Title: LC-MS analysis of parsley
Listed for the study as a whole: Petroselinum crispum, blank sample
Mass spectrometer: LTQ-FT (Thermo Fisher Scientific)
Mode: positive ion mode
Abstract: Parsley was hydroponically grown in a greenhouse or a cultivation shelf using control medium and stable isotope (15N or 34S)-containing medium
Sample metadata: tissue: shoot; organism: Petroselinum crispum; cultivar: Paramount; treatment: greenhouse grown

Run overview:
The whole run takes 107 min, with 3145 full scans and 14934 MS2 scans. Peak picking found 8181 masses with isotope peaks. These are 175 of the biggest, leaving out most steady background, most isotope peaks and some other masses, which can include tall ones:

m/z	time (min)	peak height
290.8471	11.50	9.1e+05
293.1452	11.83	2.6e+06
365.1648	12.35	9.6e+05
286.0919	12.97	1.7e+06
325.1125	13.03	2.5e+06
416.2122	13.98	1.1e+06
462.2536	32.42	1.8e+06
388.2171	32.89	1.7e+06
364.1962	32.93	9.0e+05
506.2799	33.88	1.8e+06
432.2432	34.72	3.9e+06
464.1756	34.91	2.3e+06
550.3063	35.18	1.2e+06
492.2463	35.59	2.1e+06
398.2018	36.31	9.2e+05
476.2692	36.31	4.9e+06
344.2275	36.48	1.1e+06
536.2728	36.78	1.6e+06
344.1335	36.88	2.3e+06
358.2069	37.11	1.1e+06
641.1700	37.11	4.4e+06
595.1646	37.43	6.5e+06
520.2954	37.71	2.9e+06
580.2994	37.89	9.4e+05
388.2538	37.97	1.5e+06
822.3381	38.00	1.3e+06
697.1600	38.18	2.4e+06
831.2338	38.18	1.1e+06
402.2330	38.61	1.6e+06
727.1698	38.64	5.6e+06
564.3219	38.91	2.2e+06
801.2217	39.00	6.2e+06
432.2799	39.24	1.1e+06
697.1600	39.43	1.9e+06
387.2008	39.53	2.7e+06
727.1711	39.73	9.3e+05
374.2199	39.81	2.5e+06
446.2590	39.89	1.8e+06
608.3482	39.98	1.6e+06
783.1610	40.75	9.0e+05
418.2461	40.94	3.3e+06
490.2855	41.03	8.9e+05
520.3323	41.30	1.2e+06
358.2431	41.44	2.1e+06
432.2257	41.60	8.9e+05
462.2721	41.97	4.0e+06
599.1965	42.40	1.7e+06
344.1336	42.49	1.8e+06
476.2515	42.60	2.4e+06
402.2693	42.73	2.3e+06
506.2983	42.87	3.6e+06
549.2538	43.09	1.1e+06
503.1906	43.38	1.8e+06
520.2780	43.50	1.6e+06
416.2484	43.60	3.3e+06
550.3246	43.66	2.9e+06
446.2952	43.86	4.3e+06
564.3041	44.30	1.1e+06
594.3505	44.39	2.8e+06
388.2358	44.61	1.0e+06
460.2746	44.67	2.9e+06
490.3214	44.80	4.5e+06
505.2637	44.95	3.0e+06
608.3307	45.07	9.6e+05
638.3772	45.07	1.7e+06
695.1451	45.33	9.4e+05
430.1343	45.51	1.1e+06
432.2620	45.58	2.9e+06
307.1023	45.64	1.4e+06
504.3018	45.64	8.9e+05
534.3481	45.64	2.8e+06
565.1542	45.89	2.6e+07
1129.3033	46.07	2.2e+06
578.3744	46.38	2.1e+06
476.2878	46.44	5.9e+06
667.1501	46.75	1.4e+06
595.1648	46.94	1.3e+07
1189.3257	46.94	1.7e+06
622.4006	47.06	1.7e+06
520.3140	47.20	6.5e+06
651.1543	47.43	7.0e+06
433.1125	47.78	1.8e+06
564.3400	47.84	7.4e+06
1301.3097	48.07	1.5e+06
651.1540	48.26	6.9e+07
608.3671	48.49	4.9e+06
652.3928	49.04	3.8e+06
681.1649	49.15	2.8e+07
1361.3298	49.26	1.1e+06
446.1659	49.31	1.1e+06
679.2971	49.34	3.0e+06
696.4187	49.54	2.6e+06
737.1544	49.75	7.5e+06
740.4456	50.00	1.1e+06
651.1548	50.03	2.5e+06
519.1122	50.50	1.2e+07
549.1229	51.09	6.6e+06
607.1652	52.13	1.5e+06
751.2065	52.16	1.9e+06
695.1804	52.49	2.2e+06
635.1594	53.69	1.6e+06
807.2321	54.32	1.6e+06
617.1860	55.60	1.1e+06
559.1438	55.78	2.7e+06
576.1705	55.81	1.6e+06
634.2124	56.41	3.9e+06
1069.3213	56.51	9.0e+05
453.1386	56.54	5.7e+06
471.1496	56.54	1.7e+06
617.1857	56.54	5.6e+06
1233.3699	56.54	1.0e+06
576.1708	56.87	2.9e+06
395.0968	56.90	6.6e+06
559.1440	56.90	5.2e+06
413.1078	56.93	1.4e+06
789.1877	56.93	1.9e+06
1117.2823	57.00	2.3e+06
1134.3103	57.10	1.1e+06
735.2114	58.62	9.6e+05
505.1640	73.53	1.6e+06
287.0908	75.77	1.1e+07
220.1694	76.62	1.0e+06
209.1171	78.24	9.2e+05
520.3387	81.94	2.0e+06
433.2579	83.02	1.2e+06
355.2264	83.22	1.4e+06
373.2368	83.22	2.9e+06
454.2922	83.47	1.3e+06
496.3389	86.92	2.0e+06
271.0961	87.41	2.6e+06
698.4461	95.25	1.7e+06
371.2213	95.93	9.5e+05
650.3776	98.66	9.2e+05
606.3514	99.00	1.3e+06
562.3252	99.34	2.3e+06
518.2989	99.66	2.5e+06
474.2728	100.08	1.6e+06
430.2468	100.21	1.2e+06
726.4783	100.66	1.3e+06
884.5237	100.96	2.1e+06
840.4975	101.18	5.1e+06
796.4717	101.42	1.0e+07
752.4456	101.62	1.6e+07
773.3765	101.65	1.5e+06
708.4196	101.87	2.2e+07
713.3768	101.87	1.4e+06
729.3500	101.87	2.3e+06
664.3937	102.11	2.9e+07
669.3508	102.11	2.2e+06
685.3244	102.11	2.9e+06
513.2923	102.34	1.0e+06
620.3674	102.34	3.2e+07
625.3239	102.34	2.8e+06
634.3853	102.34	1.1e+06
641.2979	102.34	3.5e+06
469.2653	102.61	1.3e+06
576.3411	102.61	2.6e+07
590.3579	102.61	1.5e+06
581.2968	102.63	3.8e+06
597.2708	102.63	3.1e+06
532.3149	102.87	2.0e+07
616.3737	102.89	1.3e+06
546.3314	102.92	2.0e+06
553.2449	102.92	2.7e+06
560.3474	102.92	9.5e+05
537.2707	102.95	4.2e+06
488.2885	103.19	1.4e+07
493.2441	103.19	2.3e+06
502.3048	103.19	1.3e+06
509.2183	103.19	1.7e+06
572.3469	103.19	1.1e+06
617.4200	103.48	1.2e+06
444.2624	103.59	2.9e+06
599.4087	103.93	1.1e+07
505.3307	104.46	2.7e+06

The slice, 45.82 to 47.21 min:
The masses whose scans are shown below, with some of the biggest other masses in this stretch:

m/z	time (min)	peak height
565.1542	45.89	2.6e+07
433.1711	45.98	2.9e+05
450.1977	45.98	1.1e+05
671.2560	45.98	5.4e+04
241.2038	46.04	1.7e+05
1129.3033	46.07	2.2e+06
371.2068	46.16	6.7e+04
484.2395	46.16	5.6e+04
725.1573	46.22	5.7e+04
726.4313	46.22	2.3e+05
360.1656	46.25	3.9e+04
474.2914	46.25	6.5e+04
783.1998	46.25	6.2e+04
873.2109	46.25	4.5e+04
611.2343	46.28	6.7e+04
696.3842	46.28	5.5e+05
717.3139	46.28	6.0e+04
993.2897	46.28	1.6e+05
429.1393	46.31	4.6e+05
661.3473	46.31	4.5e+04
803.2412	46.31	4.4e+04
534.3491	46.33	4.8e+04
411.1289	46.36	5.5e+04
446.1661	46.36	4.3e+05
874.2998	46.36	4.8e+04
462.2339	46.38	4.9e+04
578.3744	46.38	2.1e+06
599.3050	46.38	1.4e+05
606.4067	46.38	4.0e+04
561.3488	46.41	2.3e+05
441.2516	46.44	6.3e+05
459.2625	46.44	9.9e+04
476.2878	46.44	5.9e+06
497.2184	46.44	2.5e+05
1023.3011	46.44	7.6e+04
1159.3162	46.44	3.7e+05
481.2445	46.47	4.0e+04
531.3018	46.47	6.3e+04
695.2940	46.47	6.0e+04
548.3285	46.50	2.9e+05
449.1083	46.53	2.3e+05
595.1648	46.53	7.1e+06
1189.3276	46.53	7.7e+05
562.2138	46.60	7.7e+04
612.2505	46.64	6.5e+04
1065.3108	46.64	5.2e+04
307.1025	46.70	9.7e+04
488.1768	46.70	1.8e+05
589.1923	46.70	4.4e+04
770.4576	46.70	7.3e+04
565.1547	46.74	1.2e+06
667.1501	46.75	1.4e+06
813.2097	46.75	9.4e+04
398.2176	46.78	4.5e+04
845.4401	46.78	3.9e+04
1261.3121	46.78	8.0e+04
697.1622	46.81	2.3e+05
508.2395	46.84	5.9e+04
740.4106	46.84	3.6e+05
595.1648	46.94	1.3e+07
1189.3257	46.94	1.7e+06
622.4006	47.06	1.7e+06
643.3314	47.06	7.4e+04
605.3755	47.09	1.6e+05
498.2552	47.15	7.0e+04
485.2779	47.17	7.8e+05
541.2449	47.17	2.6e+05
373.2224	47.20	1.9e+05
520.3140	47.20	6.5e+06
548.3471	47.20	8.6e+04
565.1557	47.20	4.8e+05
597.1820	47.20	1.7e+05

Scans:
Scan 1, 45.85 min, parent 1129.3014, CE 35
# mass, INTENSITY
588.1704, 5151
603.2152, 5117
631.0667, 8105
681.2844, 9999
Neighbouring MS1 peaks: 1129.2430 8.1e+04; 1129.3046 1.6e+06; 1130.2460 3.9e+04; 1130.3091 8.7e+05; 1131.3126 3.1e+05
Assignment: Tentative composition C52H57O28+.

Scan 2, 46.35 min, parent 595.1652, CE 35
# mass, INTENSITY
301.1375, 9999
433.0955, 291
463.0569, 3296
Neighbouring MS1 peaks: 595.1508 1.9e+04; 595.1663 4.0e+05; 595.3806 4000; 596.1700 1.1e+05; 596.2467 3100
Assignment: Tentative composition C27H31O15+. This scan alone may not settle the call. Much of the strong signal is not assigned to this ion.

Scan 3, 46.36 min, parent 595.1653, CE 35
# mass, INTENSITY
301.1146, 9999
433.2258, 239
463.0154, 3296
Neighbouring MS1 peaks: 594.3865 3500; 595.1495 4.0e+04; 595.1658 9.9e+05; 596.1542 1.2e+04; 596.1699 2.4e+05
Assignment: Tentative composition C27H31O15+. This scan alone may not settle the call.

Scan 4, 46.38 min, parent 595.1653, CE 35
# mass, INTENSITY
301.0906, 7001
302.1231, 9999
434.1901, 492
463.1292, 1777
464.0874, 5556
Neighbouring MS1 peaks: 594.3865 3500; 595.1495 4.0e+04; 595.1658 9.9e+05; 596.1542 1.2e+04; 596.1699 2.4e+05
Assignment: Ion formula C27H31O15+; adduct and structure open. This scan alone may not settle the call.

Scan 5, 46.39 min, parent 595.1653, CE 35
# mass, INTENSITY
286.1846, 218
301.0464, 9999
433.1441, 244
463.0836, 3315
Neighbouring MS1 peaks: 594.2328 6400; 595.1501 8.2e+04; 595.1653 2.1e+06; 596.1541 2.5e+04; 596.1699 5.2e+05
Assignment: Tentative composition C27H31O15+. This scan alone may not settle the call. Much of the strong signal is not assigned to this ion.

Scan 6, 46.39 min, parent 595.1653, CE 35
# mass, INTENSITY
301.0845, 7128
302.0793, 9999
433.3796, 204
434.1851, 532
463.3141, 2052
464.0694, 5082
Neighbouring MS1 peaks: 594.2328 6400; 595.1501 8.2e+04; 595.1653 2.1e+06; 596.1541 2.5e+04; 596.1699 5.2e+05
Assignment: Tentative composition C27H31O15+.

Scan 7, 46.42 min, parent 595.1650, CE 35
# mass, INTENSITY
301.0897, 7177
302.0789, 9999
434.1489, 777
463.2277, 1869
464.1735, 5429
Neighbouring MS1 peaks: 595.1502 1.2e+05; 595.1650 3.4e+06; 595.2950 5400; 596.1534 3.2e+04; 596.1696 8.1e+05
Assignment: Tentative composition C27H31O15+. This scan alone may not settle the call.

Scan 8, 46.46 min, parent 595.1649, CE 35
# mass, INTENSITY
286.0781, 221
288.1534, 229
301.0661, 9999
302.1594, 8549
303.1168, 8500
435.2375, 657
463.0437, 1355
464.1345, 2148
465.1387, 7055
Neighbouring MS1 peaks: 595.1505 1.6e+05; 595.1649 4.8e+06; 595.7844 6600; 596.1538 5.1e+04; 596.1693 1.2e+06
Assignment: Tentative composition C27H31O15+.
Fragment ions: 303.1168: C24H15+; 465.1387: C22H25O11+ (loss of C5H6O4)

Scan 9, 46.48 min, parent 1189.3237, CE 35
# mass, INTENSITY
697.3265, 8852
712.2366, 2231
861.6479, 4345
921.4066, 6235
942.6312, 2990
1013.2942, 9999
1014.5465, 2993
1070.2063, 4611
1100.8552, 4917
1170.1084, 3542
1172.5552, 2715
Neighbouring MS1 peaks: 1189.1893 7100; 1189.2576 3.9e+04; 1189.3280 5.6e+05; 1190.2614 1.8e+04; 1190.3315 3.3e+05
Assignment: Tentative composition C54H61O30+. This scan alone may not settle the call.

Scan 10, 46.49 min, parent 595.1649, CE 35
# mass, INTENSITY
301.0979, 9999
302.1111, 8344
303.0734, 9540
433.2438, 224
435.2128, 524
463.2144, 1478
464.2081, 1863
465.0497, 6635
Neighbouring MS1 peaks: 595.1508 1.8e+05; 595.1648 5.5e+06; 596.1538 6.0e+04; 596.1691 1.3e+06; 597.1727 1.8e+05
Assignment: Tentative composition C27H31O15+. This scan alone may not settle the call. Much of the strong signal is not assigned to this ion.

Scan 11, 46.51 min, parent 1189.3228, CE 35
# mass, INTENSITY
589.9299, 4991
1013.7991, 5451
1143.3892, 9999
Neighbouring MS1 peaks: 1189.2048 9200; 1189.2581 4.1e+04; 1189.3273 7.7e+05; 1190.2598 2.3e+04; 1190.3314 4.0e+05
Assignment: Tentative composition C54H61O30+. Much of the strong signal is not assigned to this ion.

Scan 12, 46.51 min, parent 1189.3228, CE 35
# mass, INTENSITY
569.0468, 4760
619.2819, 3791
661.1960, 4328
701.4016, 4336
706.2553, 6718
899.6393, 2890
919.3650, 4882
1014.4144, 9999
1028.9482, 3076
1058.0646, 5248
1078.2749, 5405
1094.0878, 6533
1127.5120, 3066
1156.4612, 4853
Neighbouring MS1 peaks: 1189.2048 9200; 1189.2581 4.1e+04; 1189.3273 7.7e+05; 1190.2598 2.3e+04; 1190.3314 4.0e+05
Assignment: Tentative composition C54H61O30+. This scan alone may not settle the call. Much of the strong signal is not assigned to this ion.

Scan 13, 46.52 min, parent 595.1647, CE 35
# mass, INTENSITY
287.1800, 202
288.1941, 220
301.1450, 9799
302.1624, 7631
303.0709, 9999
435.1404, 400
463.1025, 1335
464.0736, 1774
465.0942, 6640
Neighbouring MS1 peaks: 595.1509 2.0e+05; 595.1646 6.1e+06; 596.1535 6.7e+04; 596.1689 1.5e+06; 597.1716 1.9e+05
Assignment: Ion formula C27H31O15+; adduct and structure open. This scan alone may not settle the call.

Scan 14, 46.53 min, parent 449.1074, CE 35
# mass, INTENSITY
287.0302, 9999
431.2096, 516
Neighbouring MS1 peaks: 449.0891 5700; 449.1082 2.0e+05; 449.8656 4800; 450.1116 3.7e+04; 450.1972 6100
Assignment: Ion formula C21H21O11+; adduct and structure open. This scan alone may not settle the call. Much of the strong signal is not assigned to this ion.

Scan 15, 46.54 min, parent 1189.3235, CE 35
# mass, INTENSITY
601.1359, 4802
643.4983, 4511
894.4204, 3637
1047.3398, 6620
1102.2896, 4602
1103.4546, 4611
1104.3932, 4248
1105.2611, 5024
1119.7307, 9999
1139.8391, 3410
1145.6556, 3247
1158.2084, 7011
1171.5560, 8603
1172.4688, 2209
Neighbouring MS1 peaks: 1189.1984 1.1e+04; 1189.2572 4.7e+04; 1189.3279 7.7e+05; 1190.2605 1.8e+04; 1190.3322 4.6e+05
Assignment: Tentative composition C54H61O30+. This scan alone may not settle the call. Much of the strong signal is not assigned to this ion.

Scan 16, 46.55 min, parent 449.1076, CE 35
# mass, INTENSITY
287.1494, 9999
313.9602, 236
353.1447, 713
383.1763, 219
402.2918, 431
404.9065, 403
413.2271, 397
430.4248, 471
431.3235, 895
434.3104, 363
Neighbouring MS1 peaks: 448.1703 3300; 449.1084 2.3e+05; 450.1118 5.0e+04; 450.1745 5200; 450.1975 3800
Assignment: Ion formula C21H21O11+; adduct and structure open. This scan alone may not settle the call. Much of the strong signal is not assigned to this ion.

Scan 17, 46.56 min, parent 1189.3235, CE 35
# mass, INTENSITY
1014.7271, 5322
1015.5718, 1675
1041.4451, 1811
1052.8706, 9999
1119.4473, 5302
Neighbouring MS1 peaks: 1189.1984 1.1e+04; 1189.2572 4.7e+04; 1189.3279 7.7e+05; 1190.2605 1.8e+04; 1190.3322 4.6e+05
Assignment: Tentative composition C54H61O30+. Much of the strong signal is not assigned to this ion.

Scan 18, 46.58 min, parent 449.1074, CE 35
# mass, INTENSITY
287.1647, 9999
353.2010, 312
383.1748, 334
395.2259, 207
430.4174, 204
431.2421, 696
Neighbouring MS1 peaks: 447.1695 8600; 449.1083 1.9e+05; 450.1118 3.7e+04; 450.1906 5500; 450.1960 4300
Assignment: Tentative composition C21H21O11+. This scan alone may not settle the call. Much of the strong signal is not assigned to this ion.

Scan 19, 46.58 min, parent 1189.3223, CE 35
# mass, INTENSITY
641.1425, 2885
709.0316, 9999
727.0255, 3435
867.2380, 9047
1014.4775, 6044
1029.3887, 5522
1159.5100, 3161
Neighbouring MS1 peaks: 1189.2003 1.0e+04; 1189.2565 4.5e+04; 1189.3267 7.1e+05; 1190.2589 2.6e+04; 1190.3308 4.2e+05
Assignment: Tentative composition C54H61O30+. This scan alone may not settle the call.
Fragment ions: 709.0316: C31H17O20+; 727.0255: C27H19O24+

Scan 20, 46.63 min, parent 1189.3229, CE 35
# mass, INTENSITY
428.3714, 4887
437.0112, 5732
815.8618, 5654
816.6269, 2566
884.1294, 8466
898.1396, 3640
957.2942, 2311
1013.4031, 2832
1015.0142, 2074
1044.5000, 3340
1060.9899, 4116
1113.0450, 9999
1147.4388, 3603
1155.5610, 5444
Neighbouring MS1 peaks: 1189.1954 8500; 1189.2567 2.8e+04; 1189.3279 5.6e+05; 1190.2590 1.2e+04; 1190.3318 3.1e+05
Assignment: Tentative composition C54H61O30+. This scan alone may not settle the call. Much of the strong signal is not assigned to this ion.

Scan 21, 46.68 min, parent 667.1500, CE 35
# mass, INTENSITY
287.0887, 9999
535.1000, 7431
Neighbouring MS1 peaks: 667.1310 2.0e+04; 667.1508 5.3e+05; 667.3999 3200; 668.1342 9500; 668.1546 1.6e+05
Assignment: Ion formula C29H31O18+; adduct and structure open. This scan alone may not settle the call.

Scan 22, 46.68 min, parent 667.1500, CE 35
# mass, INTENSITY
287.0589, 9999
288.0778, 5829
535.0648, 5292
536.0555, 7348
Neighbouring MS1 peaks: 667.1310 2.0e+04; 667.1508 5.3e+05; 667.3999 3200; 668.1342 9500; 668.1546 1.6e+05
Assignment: Ion formula C29H31O18+; adduct and structure open. This scan alone may not settle the call.

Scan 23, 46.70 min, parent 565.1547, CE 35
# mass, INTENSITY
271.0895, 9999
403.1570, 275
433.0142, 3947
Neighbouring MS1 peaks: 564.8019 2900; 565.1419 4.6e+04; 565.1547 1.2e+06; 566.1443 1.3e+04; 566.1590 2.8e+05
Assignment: Ion formula C26H29O14+; adduct and structure open. This scan alone may not settle the call. Much of the strong signal is not assigned to this ion.

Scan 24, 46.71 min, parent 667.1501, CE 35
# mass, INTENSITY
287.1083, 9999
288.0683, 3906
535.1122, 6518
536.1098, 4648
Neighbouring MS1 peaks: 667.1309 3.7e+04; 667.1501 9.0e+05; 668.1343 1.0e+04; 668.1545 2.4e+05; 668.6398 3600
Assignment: Ion formula C29H31O18+; adduct and structure open. This scan alone may not settle the call.

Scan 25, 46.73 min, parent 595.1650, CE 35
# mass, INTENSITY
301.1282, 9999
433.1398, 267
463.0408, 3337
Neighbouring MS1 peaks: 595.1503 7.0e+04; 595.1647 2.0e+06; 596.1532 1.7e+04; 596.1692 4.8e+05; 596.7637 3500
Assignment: Tentative composition C27H31O15+. This scan alone may not settle the call.
Fragment ions: 301.1282: C14H21O7+

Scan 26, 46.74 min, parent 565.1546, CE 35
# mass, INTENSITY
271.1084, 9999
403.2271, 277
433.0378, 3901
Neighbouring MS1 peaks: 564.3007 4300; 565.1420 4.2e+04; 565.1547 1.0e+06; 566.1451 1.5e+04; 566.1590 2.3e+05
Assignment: Ion formula C26H29O14+; adduct and structure open. This scan alone may not settle the call. Much of the strong signal is not assigned to this ion.

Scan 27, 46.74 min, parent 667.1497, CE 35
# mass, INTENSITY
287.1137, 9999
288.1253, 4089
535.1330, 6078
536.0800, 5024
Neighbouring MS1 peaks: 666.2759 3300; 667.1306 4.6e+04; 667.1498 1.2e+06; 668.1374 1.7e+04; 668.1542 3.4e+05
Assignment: Ion formula C29H31O18+; adduct and structure open. This scan alone may not settle the call.
Fragment ions: 287.1137: C13H19O7+; 536.0800: C23H20O15+•

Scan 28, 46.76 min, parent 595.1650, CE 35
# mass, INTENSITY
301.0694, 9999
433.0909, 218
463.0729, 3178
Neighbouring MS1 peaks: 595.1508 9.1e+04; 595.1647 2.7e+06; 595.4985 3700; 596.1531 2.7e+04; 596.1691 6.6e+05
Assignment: Ion formula C27H31O15+; adduct and structure open.
Chance of each structure: Peonidin 3-O-sambubioside, COc1cc(-c2[o+]c3cc(O)cc(O)c3cc2OC2OC(CO)C(O)C(O)C2OC2OCC(O)C(O)C2O)ccc1O as [M]+: 0.05; COc1cc(-c2[o+]c3cc(O)cc(O)c3cc2OC2OC(CO)C(OC3OC(CO)C(O)C3O)C(O)C2O)ccc1O as [M]+: 0.03; COc1ccc(-c2cc(=O)c3c(O)cc(OC4OC(CO)C(OC5OCC(O)C(O)C5O)C(O)C4O)cc3o2)cc1O as [M+H]+: 0.03; not listed: 0.89
Fragment ions: 301.0694: C16H13O6+; 463.0729: C17H19O15+ (loss of C10H12)

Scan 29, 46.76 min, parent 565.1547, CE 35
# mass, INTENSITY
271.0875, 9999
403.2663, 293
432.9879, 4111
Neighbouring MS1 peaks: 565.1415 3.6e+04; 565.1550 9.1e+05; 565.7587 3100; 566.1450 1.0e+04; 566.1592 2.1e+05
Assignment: Ion formula C26H29O14+; adduct and structure open. This scan alone may not settle the call. Much of the strong signal is not assigned to this ion.

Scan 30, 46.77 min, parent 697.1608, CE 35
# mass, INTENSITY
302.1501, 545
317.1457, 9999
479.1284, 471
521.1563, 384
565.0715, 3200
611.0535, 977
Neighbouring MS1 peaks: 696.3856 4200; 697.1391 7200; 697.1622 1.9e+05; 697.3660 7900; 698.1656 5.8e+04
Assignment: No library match. Ranked ion formulas (unconfirmed): C22H39N2O19P2+, score 0.28.

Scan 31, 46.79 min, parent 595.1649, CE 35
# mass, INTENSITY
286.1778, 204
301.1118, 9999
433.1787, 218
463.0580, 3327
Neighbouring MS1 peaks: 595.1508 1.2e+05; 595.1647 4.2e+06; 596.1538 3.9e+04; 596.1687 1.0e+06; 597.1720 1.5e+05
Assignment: Ion formula C27H31O15+; adduct and structure open. This scan alone may not settle the call.
Chance of each structure: Peonidin 3-O-sambubioside, COc1cc(-c2[o+]c3cc(O)cc(O)c3cc2OC2OC(CO)C(O)C(O)C2OC2OCC(O)C(O)C2O)ccc1O as [M]+: 0.04; COc1cc(-c2[o+]c3cc(O)cc(O)c3cc2OC2OC(CO)C(OC3OC(CO)C(O)C3O)C(O)C2O)ccc1O as [M]+: 0.03; COc1ccc(-c2cc(=O)c3c(O)cc(OC4OC(CO)C(OC5OCC(O)C(O)C5O)C(O)C4O)cc3o2)cc1O as [M+H]+: 0.03; not listed: 0.90
Fragment ions: 301.1118: C10H21O10+

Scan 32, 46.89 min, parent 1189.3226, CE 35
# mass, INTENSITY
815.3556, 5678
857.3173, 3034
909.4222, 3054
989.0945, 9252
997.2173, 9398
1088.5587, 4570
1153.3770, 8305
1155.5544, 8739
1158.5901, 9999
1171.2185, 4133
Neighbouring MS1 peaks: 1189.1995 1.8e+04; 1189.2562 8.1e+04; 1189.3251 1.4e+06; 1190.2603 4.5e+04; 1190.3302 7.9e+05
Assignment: Tentative composition C54H61O30+. This scan alone may not settle the call. Much of the strong signal is not assigned to this ion.

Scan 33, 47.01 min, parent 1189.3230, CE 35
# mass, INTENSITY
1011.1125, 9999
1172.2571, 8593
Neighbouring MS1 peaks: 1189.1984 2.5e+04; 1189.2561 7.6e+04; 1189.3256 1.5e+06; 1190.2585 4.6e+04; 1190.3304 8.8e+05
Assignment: Tentative composition C54H61O30+. This scan alone may not settle the call. Much of the strong signal is not assigned to this ion.

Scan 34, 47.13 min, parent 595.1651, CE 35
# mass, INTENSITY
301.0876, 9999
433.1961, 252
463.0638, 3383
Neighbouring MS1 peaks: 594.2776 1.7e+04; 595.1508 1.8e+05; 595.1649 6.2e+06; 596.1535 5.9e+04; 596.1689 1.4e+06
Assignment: Tentative composition C27H31O15+. This scan alone may not settle the call.

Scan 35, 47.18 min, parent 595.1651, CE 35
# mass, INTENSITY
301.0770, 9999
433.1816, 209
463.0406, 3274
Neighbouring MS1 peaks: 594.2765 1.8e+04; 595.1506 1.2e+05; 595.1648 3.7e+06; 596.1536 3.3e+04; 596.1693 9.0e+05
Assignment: Ion formula C27H31O15+; adduct and structure open.
Chance of each structure: Peonidin 3-O-sambubioside, COc1cc(-c2[o+]c3cc(O)cc(O)c3cc2OC2OC(CO)C(O)C(O)C2OC2OCC(O)C(O)C2O)ccc1O as [M]+: 0.05; COc1cc(-c2[o+]c3cc(O)cc(O)c3cc2OC2OC(CO)C(OC3OC(CO)C(O)C3O)C(O)C2O)ccc1O as [M]+: 0.04; COc1ccc(-c2cc(=O)c3c(O)cc(OC4OC(CO)C(OC5OCC(O)C(O)C5O)C(O)C4O)cc3o2)cc1O as [M+H]+: 0.03; not listed: 0.88
Fragment ions: 301.0770: C9H17O11+

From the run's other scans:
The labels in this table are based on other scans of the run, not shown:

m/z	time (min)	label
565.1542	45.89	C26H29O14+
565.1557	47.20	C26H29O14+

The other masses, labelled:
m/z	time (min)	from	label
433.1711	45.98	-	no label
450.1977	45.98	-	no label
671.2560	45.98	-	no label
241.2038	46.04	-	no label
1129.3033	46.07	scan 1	tentatively C52H57O28+
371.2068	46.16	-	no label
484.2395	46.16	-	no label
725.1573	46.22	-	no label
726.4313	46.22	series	likely an ethoxylated polymer, one of a series 44.026 Da apart in neutral mass
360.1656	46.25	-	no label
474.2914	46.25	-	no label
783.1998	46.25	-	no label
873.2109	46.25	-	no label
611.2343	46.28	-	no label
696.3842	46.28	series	likely an ethoxylated polymer, one of a series 44.026 Da apart in neutral mass
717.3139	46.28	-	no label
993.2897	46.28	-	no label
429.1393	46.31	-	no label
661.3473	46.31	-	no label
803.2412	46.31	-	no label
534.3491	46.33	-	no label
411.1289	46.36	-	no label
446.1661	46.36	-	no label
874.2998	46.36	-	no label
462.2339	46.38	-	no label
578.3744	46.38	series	likely an ethoxylated polymer, one of a series 44.026 Da apart in neutral mass
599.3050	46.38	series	likely an ethoxylated polymer, one of a series 44.026 Da apart in neutral mass
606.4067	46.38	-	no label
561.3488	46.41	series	likely an ethoxylated polymer, one of a series 44.026 Da apart in neutral mass
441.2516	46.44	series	likely an ethoxylated polymer, one of a series 44.026 Da apart in neutral mass
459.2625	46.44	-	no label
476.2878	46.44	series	likely an ethoxylated polymer, one of a series 44.026 Da apart in neutral mass
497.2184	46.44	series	likely an ethoxylated polymer, one of a series 44.026 Da apart in neutral mass
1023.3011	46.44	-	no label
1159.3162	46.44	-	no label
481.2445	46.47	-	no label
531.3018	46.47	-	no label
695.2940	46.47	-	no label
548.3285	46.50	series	likely an ethoxylated polymer, one of a series 44.026 Da apart in neutral mass
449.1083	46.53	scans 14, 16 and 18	probably C21H21O11+ (the spectrum may be mixed)
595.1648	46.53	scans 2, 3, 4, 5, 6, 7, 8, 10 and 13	tentatively C27H31O15+ (the spectrum may be mixed)
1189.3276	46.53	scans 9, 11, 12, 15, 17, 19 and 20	tentatively C54H61O30+
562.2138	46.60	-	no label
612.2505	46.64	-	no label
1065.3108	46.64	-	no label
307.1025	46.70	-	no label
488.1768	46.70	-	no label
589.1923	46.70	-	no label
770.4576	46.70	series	likely an ethoxylated polymer, one of a series 44.026 Da apart in neutral mass
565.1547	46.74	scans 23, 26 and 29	probably C26H29O14+ (the spectrum may be mixed)
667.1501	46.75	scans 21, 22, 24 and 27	probably C29H31O18+
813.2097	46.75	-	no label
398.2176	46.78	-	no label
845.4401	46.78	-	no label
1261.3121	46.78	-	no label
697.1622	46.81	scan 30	no label
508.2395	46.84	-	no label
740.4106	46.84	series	likely an ethoxylated polymer, one of a series 44.026 Da apart in neutral mass
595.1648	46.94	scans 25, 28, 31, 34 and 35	tentatively C27H31O15+
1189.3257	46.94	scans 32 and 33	tentatively C54H61O30+ (the spectrum may be mixed)
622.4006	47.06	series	likely an ethoxylated polymer, one of a series 44.026 Da apart in neutral mass
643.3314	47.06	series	likely an ethoxylated polymer, one of a series 44.026 Da apart in neutral mass
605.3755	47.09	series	likely an ethoxylated polymer, one of a series 44.026 Da apart in neutral mass
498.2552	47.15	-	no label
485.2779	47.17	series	likely an ethoxylated polymer, one of a series 44.026 Da apart in neutral mass
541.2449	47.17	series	likely an ethoxylated polymer, one of a series 44.026 Da apart in neutral mass
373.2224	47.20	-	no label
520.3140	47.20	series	likely an ethoxylated polymer, one of a series 44.026 Da apart in neutral mass
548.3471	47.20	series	likely an ethoxylated polymer, one of a series 44.026 Da apart in neutral mass
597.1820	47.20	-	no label